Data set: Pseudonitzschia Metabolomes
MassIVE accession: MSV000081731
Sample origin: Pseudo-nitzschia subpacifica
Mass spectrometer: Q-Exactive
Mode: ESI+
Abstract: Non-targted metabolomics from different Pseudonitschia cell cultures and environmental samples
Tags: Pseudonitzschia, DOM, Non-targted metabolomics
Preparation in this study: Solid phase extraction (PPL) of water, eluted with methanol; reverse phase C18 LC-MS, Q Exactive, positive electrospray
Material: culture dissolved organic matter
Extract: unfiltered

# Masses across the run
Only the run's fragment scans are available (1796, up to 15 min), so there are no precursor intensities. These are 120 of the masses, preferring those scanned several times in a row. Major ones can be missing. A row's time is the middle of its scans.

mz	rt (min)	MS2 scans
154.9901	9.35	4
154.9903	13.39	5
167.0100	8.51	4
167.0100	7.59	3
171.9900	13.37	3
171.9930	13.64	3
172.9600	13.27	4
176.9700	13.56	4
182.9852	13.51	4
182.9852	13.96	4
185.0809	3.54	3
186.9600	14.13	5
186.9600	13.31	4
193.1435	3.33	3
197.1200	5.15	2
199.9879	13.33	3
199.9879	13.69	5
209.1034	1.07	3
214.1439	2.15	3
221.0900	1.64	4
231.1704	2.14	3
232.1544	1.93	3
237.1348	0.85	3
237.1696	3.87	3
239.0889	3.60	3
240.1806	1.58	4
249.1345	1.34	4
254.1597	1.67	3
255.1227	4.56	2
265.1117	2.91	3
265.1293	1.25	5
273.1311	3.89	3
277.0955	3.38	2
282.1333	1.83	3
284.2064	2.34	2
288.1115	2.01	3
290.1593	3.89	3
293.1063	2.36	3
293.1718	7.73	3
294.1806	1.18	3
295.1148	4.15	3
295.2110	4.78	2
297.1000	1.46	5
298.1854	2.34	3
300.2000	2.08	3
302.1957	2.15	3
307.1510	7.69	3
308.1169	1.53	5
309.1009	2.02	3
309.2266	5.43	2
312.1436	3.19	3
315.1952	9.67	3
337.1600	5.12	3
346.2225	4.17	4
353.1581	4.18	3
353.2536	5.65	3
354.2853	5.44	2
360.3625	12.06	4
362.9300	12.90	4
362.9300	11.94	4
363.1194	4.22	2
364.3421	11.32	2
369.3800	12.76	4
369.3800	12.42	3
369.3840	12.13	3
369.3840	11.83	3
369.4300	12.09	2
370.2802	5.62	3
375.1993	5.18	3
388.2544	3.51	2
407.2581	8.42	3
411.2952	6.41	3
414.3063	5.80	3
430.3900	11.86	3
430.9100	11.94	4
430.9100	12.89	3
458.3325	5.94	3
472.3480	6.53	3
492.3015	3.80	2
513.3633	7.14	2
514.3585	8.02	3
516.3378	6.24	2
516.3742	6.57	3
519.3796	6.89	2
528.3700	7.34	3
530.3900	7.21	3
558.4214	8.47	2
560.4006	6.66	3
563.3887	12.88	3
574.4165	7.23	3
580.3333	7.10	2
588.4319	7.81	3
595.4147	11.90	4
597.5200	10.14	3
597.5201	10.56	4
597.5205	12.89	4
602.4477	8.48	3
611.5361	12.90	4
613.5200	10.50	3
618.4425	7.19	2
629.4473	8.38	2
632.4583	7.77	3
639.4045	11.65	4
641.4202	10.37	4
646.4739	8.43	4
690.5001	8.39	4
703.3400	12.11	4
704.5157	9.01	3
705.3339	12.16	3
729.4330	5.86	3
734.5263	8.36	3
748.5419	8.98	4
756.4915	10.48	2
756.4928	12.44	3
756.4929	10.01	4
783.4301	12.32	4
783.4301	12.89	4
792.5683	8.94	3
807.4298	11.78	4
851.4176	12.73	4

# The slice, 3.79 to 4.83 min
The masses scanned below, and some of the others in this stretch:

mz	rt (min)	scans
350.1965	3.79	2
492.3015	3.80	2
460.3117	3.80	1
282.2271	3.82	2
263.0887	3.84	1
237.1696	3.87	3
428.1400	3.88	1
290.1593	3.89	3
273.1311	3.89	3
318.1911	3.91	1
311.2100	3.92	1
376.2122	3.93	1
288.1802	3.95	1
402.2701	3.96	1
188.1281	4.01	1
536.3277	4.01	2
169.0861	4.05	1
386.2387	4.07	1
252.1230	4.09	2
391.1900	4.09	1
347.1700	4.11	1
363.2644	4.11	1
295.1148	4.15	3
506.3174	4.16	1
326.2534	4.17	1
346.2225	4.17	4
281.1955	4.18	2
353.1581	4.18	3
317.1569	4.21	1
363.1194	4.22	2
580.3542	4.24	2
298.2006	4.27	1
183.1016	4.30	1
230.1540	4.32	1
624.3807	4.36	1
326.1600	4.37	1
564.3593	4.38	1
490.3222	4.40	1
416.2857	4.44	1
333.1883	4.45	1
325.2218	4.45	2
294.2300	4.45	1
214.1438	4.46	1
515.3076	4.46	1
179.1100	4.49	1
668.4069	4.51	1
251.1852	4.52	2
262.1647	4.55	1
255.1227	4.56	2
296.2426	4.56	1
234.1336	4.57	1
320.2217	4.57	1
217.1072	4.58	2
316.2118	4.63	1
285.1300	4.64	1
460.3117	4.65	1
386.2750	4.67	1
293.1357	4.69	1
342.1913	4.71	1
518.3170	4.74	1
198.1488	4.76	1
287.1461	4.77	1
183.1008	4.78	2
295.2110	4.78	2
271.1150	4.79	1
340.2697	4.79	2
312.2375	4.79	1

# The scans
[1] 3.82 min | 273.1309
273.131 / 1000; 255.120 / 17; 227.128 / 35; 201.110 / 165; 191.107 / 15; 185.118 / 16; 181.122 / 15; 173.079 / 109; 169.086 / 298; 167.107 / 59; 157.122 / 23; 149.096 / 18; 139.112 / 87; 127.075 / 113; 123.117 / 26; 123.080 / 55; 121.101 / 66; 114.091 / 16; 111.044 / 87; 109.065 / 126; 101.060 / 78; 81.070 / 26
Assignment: Ion C11H22NaO6+, likely [M+Na]+ of C11H22O6; structure open. Likely class: Carboxylic acids and derivatives. A better scan would help confirm this.
Peak formulas, by exact mass: 81.070 C6H9+; 101.060 C5H9O2+; 109.065 C7H9O+; 111.044 C6H7O2+; 121.101 C9H13+; 123.080 C8H11O+; 123.117 C9H15+; 127.075 C7H11O2+; 139.112 C9H15O+; 149.096 C10H13O+; 157.122 C9H17O2+; 167.107 C10H15O2+; 169.086 C9H13O3+; 173.079 C6H14NaO4+; 181.122 C11H17O2+; 185.118 C10H17O3+; 201.110 C8H18NaO4+ (C3H4O2 lost); 255.120 C11H20NaO5+ (H2O lost); 273.131 C11H22NaO6+ (precursor)

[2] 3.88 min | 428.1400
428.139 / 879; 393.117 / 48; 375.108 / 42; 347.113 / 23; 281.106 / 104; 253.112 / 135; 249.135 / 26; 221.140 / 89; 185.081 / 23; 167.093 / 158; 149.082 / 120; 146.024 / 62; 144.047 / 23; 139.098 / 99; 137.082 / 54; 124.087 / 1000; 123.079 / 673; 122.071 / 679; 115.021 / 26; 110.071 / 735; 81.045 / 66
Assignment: Fragments with one fitting formula: 167.093 C7H11N4O+, 149.082 C7H9N4+, 139.098 C6H11N4+, 137.082 C6H9N4+, 124.087 C6H10N3+, 122.071 C6H8N3+, 110.071 C5H8N3+, 81.045 C4H5N2+. Possible markers: 110.071 (histidine immonium).

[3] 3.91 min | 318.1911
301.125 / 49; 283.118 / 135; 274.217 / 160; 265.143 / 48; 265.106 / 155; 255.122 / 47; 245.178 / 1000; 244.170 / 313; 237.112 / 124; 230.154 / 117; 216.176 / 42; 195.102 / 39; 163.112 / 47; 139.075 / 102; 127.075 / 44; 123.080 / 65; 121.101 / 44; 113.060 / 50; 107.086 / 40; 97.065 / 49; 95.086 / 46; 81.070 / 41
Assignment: The ion is C15H28NO6+. A better scan would help confirm this.

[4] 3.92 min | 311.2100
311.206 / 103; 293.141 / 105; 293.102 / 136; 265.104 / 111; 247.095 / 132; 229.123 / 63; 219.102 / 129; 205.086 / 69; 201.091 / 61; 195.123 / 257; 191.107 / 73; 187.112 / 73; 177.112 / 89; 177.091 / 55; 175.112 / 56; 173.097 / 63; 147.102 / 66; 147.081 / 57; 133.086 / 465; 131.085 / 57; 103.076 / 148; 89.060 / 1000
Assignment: Fragments with one fitting formula: 147.102 C7H15O3+, 133.086 C6H13O3+, 131.085 C10H11+, 103.076 C5H11O2+, 89.060 C4H9O2+. Possible markers: 133.086 (polyethylene glycol unit), 89.060 (polyethylene glycol unit).

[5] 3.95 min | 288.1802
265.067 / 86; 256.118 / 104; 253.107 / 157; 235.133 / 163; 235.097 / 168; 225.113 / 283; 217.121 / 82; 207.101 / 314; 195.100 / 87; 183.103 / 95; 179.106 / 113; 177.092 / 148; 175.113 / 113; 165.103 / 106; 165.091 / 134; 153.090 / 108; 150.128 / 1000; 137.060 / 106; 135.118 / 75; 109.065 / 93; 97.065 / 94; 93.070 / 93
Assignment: Tentative composition C14H26NO5+.
Peak formulas, by exact mass: 93.070 C7H9+; 97.065 C6H9O+; 109.065 C7H9O+; 137.060 C8H9O2+; 150.128 C10H16N+; 153.090 C9H13O2+; 177.092 C11H13O2+; 179.106 C11H15O2+; 207.101 C12H15O3+; 225.113 C12H17O4+; 235.133 C14H19O3+ (2 H2O + NH3 lost)

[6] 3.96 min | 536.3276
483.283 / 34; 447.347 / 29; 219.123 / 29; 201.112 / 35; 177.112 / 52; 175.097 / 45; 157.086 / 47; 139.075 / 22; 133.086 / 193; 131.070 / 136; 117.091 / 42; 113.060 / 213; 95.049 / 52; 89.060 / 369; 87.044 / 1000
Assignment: Ion C22H50NO13+, likely [M+NH4]+ of C22H46O13; structure open. Likely class: Organooxygen compounds.
Peak formulas, by exact mass: 87.044 C4H7O2+; 89.060 C4H9O2+; 95.049 C6H7O+; 113.060 C6H9O2+; 117.091 C6H13O2+; 131.070 C6H11O3+; 133.086 C6H13O3+; 157.086 C8H13O3+; 175.097 C8H15O4+; 177.112 C8H17O4+

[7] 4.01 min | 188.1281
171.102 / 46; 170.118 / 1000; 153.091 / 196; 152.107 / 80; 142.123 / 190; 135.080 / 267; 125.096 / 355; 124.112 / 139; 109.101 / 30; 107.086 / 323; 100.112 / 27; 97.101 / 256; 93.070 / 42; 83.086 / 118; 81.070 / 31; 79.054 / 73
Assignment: Tentatively 9-amino-9-oxononanoic acid, NC(=O)CCCCCCCC(=O)O (C9H17NO3, [M+H]+). Likely class: Fatty Acyls.
Peak formulas, by exact mass: 79.054 C6H7+; 83.086 C6H11+; 93.070 C7H9+; 97.101 C7H13+ (C2H5NO3 lost); 107.086 C8H11+; 124.112 C8H14N+ (CH2O2 + H2O lost); 125.096 C8H13O+ (CH5NO2 lost); 135.080 C9H11O+ (2 H2O + NH3 lost); 142.123 C8H16NO+ (CH2O2 lost); 152.107 C9H14NO+ (2 H2O lost); 153.091 C9H13O2+ (H2O + NH3 lost); 170.118 C9H16NO2+ (H2O lost); 171.102 C9H15O3+ (NH3 lost)
Candidates for C9H17NO3 [M+H]+, with the chance of each: 9-amino-9-oxononanoic acid, NC(=O)CCCCCCCC(=O)O: 53%; 8-amino-7-oxononanoic acid, CC(N)C(=O)CCCCCC(=O)O: 7%; 8-amino-2-methyl-8-oxooctanoic acid, CC(CCCCCC(N)=O)C(=O)O: 5%; other: 35%

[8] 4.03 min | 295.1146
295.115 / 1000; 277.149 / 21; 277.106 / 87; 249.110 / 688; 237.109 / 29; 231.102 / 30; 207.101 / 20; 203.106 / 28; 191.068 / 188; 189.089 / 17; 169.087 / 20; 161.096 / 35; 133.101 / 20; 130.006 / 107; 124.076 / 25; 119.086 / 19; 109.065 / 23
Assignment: Tentative composition C13H20NaO6+. Another ion of the same compound would help confirm this.
Peak formulas, by exact mass: 161.096 C11H13O+; 191.068 C9H12NaO3+; 203.106 C13H15O2+; 237.109 C11H18NaO4+ (C2H2O2 lost); 249.110 C12H18NaO4+ (CH2O2 lost); 277.106 C13H18NaO5+ (H2O lost); 295.115 C13H20NaO6+ (precursor)

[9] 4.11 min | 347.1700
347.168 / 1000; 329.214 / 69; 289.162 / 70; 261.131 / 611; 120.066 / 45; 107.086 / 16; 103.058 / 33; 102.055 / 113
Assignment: Fragments with one fitting formula: 120.066 C4H10NO3+, 102.055 C4H8NO2+.

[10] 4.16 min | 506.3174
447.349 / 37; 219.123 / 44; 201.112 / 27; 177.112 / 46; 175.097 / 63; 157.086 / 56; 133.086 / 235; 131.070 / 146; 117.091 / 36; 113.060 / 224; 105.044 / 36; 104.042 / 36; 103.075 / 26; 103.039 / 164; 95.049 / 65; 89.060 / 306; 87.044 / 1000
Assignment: Tentative composition C21H48NO12+. Likely class: Organooxygen compounds.
Peak formulas, by exact mass: 87.044 C4H7O2+; 89.060 C4H9O2+; 95.049 C6H7O+; 103.039 C4H7O3+; 113.060 C6H9O2+; 131.070 C6H11O3+; 133.086 C6H13O3+; 157.086 C8H13O3+; 175.097 C8H15O4+; 177.112 C8H17O4+; 219.123 C10H19O5+
Candidates for C21H44O12 [M+NH4]+, with the chance of each: OCCOCCOCC(COCCOCCO)(COCCOCCO)COCCOCCO: 10%; COC(O)COCCOCCOCCOCCOCCOCCOCCOCCOCCO: 5%; other: 85%

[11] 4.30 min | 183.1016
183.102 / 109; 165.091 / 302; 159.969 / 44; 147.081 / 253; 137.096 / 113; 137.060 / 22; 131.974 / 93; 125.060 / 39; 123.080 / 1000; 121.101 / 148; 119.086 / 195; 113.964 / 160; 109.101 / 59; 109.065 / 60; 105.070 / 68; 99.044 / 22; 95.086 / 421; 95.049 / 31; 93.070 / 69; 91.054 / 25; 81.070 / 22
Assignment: Ion C10H15O3+, likely [M+H]+ of C10H14O3; structure open.
Peak formulas, by exact mass: 93.070 C7H9+ (C3H6O3 lost); 95.086 C7H11+ (C3H4O3 lost); 105.070 C8H9+ (C2H6O3 lost); 109.065 C7H9O+ (C3H6O2 lost); 109.101 C8H13+ (C2H2O3 lost); 119.086 C9H11+ (CH2O2 + H2O lost); 121.101 C9H13+ (CH2O3 lost); 123.080 C8H11O+ (C2H4O2 lost); 137.096 C9H13O+ (CH2O2 lost); 147.081 C10H11O+ (2 H2O lost); 165.091 C10H13O2+ (H2O lost); 183.102 C10H15O3+ (precursor)

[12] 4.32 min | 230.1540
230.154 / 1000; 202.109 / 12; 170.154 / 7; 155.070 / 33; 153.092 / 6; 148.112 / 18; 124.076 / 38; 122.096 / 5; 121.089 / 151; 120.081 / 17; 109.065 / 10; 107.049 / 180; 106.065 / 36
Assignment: Ion C15H20NO+, likely [M+H]+ of C15H19NO; structure open.
Peak formulas, by exact mass: 106.065 C7H8N+; 107.049 C7H7O+; 109.065 C7H9O+; 120.081 C8H10N+; 121.089 C8H11N+•; 124.076 C7H10NO+; 148.112 C10H14N+ (C5H6O lost); 230.154 C15H20NO+ (precursor)

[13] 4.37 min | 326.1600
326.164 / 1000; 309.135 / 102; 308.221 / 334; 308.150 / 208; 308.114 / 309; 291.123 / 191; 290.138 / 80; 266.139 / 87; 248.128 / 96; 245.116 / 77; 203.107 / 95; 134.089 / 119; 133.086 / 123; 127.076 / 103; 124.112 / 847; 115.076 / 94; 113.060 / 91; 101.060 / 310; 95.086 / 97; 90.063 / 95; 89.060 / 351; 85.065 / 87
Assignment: The ion is C16H24NO6+.
Peak formulas, by exact mass: 85.065 C5H9O+; 89.060 C4H9O2+; 95.086 C7H11+; 101.060 C5H9O2+; 113.060 C6H9O2+; 115.076 C6H11O2+; 124.112 C8H14N+; 127.076 C7H11O2+; 133.086 C6H13O3+; 203.107 C13H15O2+; 248.128 C14H18NO3+ (C2H6O3 lost); 266.139 C14H20NO4+ (C2H4O2 lost); 290.138 C16H20NO4+ (2 H2O lost); 291.123 C16H19O5+ (H2O + NH3 lost); 308.150 C16H22NO5+ (H2O lost); 326.164 C16H24NO6+ (precursor)

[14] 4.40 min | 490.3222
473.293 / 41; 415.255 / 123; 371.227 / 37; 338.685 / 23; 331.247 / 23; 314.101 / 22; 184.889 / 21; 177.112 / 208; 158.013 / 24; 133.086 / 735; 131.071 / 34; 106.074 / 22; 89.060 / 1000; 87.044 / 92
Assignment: Ion C21H48NO11+, likely [M+NH4]+ of C21H44O11; structure open. Likely class: Organooxygen compounds.
Peak formulas, by exact mass: 87.044 C4H7O2+; 89.060 C4H9O2+; 133.086 C6H13O3+; 177.112 C8H17O4+; 415.255 C18H39O10+ (C3H9NO lost)

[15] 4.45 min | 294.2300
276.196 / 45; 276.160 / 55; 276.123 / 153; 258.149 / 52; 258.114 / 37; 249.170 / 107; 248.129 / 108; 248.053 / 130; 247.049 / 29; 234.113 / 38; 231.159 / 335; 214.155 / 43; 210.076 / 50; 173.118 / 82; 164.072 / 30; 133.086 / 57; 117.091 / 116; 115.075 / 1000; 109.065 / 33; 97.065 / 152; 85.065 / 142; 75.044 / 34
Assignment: Fragments with one fitting formula: 85.065 C5H9O+.

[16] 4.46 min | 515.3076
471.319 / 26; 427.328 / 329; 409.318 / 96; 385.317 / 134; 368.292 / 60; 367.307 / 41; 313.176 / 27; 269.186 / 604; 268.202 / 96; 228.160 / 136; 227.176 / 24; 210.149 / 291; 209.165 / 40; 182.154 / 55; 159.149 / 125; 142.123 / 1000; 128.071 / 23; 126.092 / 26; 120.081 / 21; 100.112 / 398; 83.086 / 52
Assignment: Ion C24H43N4O8+, likely [M+H]+ of C24H42N4O8; structure open.
Peak formulas, by exact mass: 83.086 C6H11+; 100.112 C6H14N+; 142.123 C8H16NO+; 159.149 C8H19N2O+; 182.154 C11H20NO+; 210.149 C12H20NO2+; 228.160 C12H22NO3+; 268.202 C14H26N3O2+; 269.186 C14H25N2O3+; 367.307 C20H39N4O2+; 368.292 C20H38N3O3+; 385.317 C20H41N4O3+; 409.318 C22H41N4O3+; 427.328 C22H43N4O4+ (C2O4 lost)
Candidates for C24H42N4O8 [M+H]+, with the chance of each: O=C(O)CC(=O)NCCCCCCNC(=O)CCCCC(=O)NCCCCCCNC(=O)CC(=O)O (in silico): 18%; other: 82%

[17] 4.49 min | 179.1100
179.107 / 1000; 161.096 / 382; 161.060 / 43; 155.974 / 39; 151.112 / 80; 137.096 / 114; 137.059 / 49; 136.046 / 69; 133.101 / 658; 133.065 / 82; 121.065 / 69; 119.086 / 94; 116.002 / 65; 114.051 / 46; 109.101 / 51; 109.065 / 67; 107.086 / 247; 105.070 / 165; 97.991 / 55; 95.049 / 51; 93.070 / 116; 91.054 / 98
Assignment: No annotation.

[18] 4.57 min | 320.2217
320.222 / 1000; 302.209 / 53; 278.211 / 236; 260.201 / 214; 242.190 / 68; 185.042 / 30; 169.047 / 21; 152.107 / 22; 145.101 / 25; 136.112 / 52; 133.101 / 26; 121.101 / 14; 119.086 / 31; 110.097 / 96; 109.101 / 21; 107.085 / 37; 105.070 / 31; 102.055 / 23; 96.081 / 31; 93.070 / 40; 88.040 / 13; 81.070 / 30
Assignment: The ion is C19H30NO3+.
Peak formulas, by exact mass: 81.070 C6H9+; 88.040 C3H6NO2+; 93.070 C7H9+; 96.081 C6H10N+; 102.055 C4H8NO2+; 105.070 C8H9+; 107.085 C8H11+; 109.101 C8H13+; 110.097 C7H12N+; 119.086 C9H11+; 121.101 C9H13+; 133.101 C10H13+; 136.112 C9H14N+; 145.101 C11H13+; 152.107 C9H14NO+; 242.190 C17H24N+ (C2H6O3 lost); 260.201 C17H26NO+ (C2H4O2 lost); 278.211 C17H28NO2+ (C2H2O lost); 320.222 C19H30NO3+ (precursor)

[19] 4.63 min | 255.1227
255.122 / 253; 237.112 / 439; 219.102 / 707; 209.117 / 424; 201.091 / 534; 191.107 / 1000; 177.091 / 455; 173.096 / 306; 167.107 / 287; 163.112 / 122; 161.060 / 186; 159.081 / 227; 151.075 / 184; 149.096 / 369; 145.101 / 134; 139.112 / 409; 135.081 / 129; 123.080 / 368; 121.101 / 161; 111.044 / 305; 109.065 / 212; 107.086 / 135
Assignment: Ion C13H19O5+, likely [M+H]+ of C13H18O5; structure open.
Peak formulas, by exact mass: 107.086 C8H11+; 109.065 C7H9O+; 111.044 C6H7O2+; 121.101 C9H13+; 123.080 C8H11O+; 135.081 C9H11O+; 139.112 C9H15O+; 145.101 C11H13+; 149.096 C10H13O+; 151.075 C9H11O2+; 159.081 C11H11O+; 161.060 C10H9O2+; 163.112 C11H15O+ (C2H4O4 lost); 167.107 C10H15O2+ (C3H4O3 lost); 173.096 C12H13O+; 177.091 C11H13O2+ (C2H6O3 lost); 191.107 C12H15O2+ (CH2O2 + H2O lost); 201.091 C13H13O2+ (3 H2O lost); 209.117 C12H17O3+ (CH2O2 lost); 219.102 C13H15O3+ (2 H2O lost); 237.112 C13H17O4+ (H2O lost); 255.122 C13H19O5+ (precursor)

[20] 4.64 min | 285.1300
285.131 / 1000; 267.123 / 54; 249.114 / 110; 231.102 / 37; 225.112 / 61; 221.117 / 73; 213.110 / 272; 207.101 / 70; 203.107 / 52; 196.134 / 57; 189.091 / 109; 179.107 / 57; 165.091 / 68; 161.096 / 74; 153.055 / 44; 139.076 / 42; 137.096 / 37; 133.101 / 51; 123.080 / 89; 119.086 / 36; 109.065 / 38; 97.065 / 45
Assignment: Fragments with one fitting formula: 161.096 C11H13O+, 133.101 C10H13+, 123.080 C8H11O+, 119.086 C9H11+, 109.065 C7H9O+, 97.065 C6H9O+.

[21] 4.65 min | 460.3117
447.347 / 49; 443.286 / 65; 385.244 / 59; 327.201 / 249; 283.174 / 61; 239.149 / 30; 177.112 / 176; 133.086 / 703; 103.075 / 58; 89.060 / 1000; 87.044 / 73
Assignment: Ion C20H46NO10+, likely [M+NH4]+ of C20H42O10; structure open. Likely class: Organooxygen compounds.
Peak formulas, by exact mass: 87.044 C4H7O2+; 89.060 C4H9O2+; 103.075 C5H11O2+; 133.086 C6H13O3+; 177.112 C8H17O4+; 283.174 C12H27O7+; 327.201 C14H31O8+; 385.244 C17H37O9+ (C3H9NO lost); 443.286 C20H43O10+ (NH3 lost)
Candidates for C20H42O10 [M+NH4]+, with the chance of each: CC(O)COC(C)COCCOCCOCCOCCOCCOCCOCCO (in silico): 9%; CC(CO)OCC(C)OCCOCCOCCOCCOCCOCCOCCO (in silico): 6%; other: 85%

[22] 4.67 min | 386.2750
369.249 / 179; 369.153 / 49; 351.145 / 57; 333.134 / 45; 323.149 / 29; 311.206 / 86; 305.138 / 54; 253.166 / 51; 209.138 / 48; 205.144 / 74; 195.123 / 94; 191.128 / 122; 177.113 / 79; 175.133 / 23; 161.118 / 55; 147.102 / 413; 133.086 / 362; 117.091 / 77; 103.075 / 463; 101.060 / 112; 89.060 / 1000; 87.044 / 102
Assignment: Ion C17H40NO8+, likely [M+NH4]+ of C17H36O8; structure open. Likely class: Organooxygen compounds.
Peak formulas, by exact mass: 87.044 C4H7O2+; 89.060 C4H9O2+; 101.060 C5H9O2+; 103.075 C5H11O2+; 117.091 C6H13O2+; 133.086 C6H13O3+; 147.102 C7H15O3+; 161.118 C8H17O3+; 177.113 C8H17O4+; 191.128 C9H19O4+; 195.123 C8H19O5+; 205.144 C10H21O4+; 209.138 C9H21O5+; 253.166 C11H25O6+; 311.206 C14H31O7+ (C3H9NO lost); 369.249 C17H37O8+ (NH3 lost)

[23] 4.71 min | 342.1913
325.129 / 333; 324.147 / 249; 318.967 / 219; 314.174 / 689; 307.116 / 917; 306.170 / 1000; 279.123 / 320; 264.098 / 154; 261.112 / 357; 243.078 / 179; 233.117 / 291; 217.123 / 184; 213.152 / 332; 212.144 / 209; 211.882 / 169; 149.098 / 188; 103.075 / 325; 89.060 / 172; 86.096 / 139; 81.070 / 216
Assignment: Tentative composition C17H28NO6+. Another ion of the same compound would help confirm this.
Peak formulas, by exact mass: 81.070 C6H9+; 86.096 C5H12N+; 89.060 C4H9O2+; 103.075 C5H11O2+; 212.144 C15H18N+; 213.152 C15H19N+•; 217.123 C14H17O2+; 233.117 C14H17O3+; 261.112 C15H17O4+; 279.123 C15H19O5+; 306.170 C17H24NO4+ (2 H2O lost); 314.174 C16H26O6+•

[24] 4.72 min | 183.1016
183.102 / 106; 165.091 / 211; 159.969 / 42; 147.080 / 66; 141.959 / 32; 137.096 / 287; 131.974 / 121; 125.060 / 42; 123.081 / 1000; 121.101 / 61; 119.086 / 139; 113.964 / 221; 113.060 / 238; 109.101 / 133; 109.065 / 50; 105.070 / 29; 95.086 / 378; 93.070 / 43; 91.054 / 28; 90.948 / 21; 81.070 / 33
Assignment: Ion C10H15O3+, likely [M+H]+ of C10H14O3; structure open.
Peak formulas, by exact mass: 93.070 C7H9+ (C3H6O3 lost); 95.086 C7H11+ (C3H4O3 lost); 109.065 C7H9O+ (C3H6O2 lost); 109.101 C8H13+ (C2H2O3 lost); 113.060 C6H9O2+ (C4H6O lost); 119.086 C9H11+ (CH2O2 + H2O lost); 121.101 C9H13+ (CH2O3 lost); 123.081 C8H11O+ (C2H4O2 lost); 125.060 C7H9O2+ (C3H6O lost); 137.096 C9H13O+ (CH2O2 lost); 147.080 C10H11O+ (2 H2O lost); 165.091 C10H13O2+ (H2O lost); 183.102 C10H15O3+ (precursor)

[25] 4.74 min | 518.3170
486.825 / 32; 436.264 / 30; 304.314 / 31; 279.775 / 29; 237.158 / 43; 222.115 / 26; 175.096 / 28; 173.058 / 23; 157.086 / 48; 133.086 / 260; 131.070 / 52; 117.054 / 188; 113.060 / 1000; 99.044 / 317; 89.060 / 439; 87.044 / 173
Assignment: Ion C22H48NO12+, likely [M+NH4]+ of C22H44O12; structure open.
Peak formulas, by exact mass: 87.044 C4H7O2+; 89.060 C4H9O2+; 99.044 C5H7O2+; 113.060 C6H9O2+; 117.054 C5H9O3+; 131.070 C6H11O3+; 133.086 C6H13O3+; 157.086 C8H13O3+

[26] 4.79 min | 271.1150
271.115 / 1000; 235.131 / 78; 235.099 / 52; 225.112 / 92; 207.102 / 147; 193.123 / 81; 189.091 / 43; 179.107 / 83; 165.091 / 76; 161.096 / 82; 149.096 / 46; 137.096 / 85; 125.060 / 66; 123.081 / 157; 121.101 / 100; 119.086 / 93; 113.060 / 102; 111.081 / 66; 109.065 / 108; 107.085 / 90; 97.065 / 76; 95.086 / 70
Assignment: The ion is C11H20NaO6+. Another ion of the same compound would help confirm this.
Peak formulas, by exact mass: 95.086 C7H11+; 97.065 C6H9O+; 107.085 C8H11+; 109.065 C7H9O+; 111.081 C7H11O+; 113.060 C6H9O2+; 119.086 C9H11+; 121.101 C9H13+; 123.081 C8H11O+; 125.060 C7H9O2+; 137.096 C9H13O+; 149.096 C10H13O+; 165.091 C10H13O2+; 179.107 C11H15O2+; 271.115 C11H20NaO6+ (precursor)

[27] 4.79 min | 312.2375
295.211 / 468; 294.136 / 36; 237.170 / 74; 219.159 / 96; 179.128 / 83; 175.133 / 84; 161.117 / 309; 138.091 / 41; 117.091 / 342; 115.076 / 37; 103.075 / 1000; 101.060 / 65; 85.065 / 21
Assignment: Ion C14H34NO6+, likely [M+NH4]+ of C14H30O6; structure open. Likely class: Organooxygen compounds.
Peak formulas, by exact mass: 101.060 C5H9O2+; 103.075 C5H11O2+; 117.091 C6H13O2+; 161.117 C8H17O3+; 179.128 C8H19O4+; 219.159 C11H23O4+; 237.170 C11H25O5+ (C3H9NO lost); 295.211 C14H31O6+ (NH3 lost)
Candidates for C14H30O6 [M+NH4]+, with the chance of each: OCCCOCCCOCCCOCCOCCCO (in silico): 10%; OCCCOCCCOCCCOCCCOCCO (in silico): 3%; other: 87%

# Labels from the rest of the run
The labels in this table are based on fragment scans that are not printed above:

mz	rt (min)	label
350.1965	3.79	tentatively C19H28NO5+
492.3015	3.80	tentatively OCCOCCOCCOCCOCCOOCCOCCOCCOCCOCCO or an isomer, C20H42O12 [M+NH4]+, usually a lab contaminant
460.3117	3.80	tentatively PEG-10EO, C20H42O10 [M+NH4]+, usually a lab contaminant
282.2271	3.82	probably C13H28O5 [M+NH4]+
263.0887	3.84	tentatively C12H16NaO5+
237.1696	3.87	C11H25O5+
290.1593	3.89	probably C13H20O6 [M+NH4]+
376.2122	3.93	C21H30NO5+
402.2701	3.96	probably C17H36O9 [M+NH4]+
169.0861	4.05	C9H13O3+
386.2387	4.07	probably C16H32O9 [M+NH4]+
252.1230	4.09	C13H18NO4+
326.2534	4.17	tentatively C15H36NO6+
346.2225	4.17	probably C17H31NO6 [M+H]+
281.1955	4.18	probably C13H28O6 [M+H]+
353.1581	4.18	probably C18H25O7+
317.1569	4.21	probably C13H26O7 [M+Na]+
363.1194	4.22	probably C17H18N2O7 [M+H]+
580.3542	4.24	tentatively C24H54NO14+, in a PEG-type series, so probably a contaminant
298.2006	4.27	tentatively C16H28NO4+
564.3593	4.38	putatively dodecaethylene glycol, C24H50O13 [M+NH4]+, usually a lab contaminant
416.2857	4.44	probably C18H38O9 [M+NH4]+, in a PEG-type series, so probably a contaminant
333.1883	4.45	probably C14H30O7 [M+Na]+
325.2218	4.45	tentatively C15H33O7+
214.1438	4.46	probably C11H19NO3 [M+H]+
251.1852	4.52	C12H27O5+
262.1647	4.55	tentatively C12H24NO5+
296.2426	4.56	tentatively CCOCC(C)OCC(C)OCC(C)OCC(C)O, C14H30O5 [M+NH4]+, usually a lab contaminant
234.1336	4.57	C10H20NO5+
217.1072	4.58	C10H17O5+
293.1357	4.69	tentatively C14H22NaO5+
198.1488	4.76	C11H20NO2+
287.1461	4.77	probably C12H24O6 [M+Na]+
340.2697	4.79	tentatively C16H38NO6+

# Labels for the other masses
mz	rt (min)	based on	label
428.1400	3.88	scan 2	unknown
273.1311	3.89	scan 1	probably C11H22O6 [M+Na]+
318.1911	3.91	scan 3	probably C15H28NO6+
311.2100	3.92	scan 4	unknown
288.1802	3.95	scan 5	tentatively C14H26NO5+
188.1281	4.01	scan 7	tentatively 9-amino-9-oxononanoic acid, C9H17NO3 [M+H]+
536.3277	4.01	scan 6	probably C22H46O13 [M+NH4]+, in a PEG-type series, so probably a contaminant
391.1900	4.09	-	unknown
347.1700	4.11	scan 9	unknown
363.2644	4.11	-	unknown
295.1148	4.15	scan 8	tentatively C13H20NaO6+
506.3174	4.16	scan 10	tentatively C21H48NO12+
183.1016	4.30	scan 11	probably C10H14O3 [M+H]+
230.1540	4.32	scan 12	probably C15H19NO [M+H]+
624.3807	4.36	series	probably a PEG-type polymer or detergent, one of a series 44.026 Da apart in neutral mass
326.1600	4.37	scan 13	C16H24NO6+
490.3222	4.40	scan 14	probably C21H44O11 [M+NH4]+
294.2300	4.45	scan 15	unknown
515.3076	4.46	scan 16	probably C24H42N4O8 [M+H]+
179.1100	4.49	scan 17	unknown
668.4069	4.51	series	probably a PEG-type polymer or detergent, one of a series 44.026 Da apart in neutral mass
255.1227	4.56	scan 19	probably C13H18O5 [M+H]+
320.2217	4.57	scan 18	C19H30NO3+
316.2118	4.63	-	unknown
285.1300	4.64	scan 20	unknown
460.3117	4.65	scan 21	probably C20H42O10 [M+NH4]+, in a PEG-type series, so probably a contaminant
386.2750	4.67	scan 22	probably C17H36O8 [M+NH4]+
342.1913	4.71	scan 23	tentatively C17H28NO6+
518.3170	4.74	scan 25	probably C22H44O12 [M+NH4]+
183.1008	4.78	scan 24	probably C10H14O3 [M+H]+
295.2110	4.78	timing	probably [M+H]+ of the molecule that gives 312.2375 (C14H30O6)
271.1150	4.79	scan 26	probably C11H20NaO6+
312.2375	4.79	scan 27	probably C14H30O6 [M+NH4]+

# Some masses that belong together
- At 4.79 min, 2 masses probably come from one molecule, C14H30O6: 312.2375 [M+NH4]+ and 295.2110 [M+H]+.